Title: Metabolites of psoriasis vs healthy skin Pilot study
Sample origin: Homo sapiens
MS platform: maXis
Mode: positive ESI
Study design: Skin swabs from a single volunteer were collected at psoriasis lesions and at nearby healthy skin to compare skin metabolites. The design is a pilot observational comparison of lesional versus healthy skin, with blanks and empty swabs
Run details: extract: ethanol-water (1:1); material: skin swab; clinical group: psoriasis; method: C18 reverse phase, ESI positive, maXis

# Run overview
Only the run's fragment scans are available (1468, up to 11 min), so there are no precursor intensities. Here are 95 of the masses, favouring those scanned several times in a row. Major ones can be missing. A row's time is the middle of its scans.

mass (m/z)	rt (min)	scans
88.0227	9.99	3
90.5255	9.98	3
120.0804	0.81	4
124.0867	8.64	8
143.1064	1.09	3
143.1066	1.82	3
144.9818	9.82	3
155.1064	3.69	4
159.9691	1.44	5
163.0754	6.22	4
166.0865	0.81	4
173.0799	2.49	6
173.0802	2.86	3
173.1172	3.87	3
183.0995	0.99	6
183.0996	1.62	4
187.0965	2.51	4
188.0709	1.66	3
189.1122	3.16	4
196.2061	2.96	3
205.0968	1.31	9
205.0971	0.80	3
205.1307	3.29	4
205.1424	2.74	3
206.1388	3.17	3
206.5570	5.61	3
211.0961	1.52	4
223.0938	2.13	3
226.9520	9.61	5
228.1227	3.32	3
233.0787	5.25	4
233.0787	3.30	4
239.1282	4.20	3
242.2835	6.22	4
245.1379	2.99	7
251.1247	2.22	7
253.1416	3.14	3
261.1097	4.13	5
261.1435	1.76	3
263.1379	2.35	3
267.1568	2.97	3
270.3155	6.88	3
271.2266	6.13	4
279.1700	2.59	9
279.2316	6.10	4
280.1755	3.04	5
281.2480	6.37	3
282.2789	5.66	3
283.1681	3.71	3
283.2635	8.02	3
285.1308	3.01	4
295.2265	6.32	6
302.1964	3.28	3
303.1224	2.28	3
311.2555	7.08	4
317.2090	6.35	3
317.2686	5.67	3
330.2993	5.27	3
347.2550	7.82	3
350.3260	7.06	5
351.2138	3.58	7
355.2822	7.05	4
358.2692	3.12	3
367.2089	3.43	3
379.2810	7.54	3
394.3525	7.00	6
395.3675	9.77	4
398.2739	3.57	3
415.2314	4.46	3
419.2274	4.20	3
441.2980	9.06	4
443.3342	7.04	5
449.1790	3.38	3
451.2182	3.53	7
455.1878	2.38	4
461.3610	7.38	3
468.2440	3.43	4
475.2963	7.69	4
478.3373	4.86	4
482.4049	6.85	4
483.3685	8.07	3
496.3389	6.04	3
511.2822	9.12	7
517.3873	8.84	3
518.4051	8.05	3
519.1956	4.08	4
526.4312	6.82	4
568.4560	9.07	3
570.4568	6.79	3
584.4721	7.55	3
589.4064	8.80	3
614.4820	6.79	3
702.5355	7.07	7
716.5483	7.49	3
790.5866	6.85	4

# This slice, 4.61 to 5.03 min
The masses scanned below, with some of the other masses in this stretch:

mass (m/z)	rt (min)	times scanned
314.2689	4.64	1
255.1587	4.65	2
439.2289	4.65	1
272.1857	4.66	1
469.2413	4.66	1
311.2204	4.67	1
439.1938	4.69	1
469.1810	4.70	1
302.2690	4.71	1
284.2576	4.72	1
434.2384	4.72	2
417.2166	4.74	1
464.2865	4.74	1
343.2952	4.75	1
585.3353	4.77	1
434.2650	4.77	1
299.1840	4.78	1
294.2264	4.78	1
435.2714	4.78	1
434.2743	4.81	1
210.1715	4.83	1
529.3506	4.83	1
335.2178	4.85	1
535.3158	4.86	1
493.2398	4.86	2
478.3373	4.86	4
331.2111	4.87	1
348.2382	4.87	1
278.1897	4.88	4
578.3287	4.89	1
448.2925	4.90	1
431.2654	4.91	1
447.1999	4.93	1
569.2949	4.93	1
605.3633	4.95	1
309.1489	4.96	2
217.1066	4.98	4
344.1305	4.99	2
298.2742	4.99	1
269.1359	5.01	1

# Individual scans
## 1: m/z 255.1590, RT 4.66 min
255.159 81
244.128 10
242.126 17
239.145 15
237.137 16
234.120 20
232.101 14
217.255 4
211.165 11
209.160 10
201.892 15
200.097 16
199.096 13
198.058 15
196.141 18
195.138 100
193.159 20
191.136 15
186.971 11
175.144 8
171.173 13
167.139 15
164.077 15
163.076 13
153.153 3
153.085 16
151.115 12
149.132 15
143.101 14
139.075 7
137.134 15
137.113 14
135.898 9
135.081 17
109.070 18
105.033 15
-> Best ion formula, uncertain: C14H23O4+.

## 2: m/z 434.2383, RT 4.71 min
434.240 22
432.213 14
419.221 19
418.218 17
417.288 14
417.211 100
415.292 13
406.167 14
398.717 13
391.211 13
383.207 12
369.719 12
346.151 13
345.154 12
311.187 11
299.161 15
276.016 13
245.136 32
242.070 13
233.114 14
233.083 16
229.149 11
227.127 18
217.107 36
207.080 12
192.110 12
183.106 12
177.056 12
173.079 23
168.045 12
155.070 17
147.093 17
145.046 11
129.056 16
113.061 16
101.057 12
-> Composition C20H36NO9+; not identified further. A better scan would help confirm this.

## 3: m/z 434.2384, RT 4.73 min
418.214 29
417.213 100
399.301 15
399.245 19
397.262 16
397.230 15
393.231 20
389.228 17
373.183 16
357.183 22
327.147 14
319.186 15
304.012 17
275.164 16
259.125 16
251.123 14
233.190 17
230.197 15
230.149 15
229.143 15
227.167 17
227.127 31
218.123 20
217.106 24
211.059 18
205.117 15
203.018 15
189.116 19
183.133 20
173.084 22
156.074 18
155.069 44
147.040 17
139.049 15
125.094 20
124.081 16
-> Composition C20H36NO9+; not identified further. A better scan would help confirm this.

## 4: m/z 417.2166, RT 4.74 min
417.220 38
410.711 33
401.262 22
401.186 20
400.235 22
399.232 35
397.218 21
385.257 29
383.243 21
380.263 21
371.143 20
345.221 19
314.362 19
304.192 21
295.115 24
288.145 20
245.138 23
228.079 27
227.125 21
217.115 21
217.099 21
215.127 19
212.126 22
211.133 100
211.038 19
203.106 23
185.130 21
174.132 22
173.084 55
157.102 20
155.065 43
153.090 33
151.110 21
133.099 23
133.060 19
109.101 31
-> Small ions: 157.102 C12H13+, 109.101 C8H13+.

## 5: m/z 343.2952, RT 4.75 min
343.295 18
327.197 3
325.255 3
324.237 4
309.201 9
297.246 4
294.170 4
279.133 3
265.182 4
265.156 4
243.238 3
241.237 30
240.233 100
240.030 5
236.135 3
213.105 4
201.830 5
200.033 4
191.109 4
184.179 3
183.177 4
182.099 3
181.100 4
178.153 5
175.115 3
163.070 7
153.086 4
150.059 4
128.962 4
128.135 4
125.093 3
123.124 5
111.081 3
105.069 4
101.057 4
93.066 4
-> Composition C19H39N2O3+; not identified further. Class: Carboxylic acids and derivatives.
Annotated peaks: 93.066 C2H9N2O2+ | 105.069 C8H9+ | 240.233 C15H30NO+ | 343.295 precursor

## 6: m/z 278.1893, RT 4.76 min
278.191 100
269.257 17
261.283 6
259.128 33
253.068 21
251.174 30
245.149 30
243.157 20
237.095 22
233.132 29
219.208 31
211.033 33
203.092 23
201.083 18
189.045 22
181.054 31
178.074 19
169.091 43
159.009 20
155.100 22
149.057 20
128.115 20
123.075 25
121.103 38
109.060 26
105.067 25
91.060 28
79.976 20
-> Best ion formula, uncertain: C20H24N+. A better scan would help confirm this. Some main peaks are unassigned, so the spectrum may be mixed.

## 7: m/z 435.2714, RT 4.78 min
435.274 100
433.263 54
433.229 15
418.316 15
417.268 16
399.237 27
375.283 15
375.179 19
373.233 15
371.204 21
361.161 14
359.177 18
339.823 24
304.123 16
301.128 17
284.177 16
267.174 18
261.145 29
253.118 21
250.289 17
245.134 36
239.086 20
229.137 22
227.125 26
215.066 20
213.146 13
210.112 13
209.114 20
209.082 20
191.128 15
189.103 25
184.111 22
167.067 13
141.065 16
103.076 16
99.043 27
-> Small ions: 141.065 C6H9N2O2+, 103.076 C5H11O2+.

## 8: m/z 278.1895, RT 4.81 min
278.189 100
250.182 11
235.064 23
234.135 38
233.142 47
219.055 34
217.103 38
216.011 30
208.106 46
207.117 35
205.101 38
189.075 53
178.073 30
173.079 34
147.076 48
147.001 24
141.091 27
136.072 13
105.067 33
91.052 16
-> Not annotated.

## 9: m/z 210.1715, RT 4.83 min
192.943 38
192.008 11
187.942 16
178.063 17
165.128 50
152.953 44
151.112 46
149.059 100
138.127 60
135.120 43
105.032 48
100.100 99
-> Small ions: 165.128 C11H17O+, 151.112 C10H15O+, 138.127 C9H16N+.

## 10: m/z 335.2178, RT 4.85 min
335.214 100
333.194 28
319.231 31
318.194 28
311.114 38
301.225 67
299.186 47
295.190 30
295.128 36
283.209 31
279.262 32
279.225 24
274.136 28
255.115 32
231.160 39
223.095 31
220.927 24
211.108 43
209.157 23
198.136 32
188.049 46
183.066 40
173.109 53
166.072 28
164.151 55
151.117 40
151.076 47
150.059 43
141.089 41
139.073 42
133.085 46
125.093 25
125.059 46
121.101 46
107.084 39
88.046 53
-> Small ions: 121.101 C9H13+.

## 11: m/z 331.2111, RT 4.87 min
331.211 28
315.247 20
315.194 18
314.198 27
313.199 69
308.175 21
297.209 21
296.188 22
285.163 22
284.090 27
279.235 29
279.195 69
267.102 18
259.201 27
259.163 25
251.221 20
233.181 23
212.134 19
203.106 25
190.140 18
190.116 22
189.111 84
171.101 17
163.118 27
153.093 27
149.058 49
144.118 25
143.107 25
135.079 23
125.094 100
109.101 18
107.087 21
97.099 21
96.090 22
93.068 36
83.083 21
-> Composition C17H31O6+; not identified further. A better scan would help confirm this. Some main peaks are unassigned, so the spectrum may be mixed.

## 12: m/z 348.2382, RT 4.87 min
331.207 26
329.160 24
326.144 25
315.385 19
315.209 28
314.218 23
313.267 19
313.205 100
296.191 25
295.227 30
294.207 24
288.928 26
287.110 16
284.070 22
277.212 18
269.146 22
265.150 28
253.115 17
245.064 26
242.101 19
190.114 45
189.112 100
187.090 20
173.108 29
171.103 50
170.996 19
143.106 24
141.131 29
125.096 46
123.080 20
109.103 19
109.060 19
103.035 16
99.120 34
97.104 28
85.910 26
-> Mass differences fit 3 H2O to 294.207. Small ions: 173.108 C11H13N2+, 125.096 C8H13O+.

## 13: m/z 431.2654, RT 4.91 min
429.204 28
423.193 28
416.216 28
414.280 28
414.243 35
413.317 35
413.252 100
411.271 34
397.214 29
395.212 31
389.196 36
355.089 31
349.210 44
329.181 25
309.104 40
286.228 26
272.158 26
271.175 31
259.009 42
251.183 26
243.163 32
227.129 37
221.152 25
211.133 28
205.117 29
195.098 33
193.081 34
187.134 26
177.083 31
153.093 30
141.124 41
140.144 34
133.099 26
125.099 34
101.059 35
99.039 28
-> Small ions: 140.144 C9H18N+.

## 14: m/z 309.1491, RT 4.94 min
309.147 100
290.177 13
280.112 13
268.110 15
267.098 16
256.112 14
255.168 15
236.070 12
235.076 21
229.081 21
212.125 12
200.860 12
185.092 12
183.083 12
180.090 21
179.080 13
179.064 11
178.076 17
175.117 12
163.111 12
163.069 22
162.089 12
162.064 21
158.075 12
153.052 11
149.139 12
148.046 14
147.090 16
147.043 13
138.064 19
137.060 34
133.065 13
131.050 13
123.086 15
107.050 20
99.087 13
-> Best ion formula, uncertain: C20H21O3+. Some main peaks are unassigned, so the spectrum may be mixed.

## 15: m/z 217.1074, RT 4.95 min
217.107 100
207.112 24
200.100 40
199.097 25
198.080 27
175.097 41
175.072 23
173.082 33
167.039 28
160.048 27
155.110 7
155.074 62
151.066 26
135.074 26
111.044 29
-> Best ion formula, uncertain: C10H17O5+. May be an in-source fragment. Some main peaks are unassigned, so the spectrum may be mixed.

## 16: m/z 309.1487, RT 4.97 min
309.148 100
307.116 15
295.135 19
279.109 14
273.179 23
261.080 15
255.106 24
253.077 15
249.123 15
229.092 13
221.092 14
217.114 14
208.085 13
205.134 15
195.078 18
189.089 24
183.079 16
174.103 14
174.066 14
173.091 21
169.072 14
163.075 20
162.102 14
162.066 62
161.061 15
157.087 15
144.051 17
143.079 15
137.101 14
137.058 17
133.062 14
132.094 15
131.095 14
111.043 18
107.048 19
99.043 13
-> Best ion formula, uncertain: C20H21O3+. A better scan would help confirm this. Some main peaks are unassigned, so the spectrum may be mixed.

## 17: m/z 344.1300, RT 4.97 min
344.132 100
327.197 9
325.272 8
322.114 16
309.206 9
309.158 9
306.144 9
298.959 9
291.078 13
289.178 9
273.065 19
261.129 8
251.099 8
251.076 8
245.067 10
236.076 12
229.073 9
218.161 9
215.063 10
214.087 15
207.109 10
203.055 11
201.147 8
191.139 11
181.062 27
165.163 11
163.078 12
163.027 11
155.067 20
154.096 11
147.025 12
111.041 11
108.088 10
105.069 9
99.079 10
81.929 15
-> Small ions: 105.069 C8H9+.

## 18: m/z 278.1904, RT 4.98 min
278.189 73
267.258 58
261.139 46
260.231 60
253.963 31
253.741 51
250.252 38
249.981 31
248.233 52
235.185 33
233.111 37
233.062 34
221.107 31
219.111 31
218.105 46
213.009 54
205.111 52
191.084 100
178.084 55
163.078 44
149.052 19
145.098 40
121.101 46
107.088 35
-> Best ion formula, uncertain: C20H24N+. A better scan would help confirm this. Some main peaks are unassigned, so the spectrum may be mixed.

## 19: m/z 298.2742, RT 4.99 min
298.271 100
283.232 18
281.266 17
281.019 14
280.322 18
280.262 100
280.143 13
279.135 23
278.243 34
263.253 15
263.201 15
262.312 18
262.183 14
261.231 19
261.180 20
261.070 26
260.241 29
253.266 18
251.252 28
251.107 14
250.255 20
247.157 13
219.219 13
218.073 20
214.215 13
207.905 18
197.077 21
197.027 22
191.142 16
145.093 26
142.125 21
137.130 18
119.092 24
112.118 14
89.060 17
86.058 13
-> Mass differences fit H2O to 280.262. Small ions: 89.060 C4H9O2+.

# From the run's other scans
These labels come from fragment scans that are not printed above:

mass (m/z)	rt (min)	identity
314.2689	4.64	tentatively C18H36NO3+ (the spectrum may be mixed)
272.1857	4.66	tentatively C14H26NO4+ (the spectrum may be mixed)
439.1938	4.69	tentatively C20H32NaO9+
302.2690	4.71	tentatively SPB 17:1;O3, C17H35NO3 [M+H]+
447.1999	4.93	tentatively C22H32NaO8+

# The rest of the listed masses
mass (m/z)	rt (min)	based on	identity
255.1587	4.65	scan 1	tentatively C14H23O4+
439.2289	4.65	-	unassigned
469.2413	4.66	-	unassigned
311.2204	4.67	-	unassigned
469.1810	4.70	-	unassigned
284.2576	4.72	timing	probably [M+H-H2O]+ of the molecule that gives 302.2690 (tentatively SPB 17:1;O3)
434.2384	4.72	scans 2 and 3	probably C20H36NO9+
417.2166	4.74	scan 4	unassigned
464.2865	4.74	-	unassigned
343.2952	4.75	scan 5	C19H39N2O3+
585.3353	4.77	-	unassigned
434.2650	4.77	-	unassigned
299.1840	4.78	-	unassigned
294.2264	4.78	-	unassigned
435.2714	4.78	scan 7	unassigned
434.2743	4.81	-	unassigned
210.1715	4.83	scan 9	unassigned
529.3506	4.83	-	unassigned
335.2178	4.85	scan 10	unassigned
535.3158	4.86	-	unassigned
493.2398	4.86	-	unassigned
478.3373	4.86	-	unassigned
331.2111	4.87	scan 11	probably C17H31O6+ (the spectrum may be mixed)
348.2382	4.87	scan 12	unassigned
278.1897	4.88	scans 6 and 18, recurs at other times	tentatively C20H24N+ (the spectrum may be mixed) (perhaps background, or a peak's tail)
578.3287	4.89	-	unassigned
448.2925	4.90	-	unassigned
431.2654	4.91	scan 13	unassigned
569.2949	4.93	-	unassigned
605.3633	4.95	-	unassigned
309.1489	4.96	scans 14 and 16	tentatively C20H21O3+ (the spectrum may be mixed)
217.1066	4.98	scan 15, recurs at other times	tentatively C10H17O5+ (the spectrum may be mixed) (perhaps background, or a peak's tail)
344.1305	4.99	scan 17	unassigned
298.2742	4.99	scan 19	unassigned
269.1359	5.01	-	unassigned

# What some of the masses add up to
- At 4.71 min, 2 masses probably come from one molecule, tentatively SPB 17:1;O3 (C17H35NO3): 302.2690 [M+H]+ and 284.2576 [M+H-H2O]+.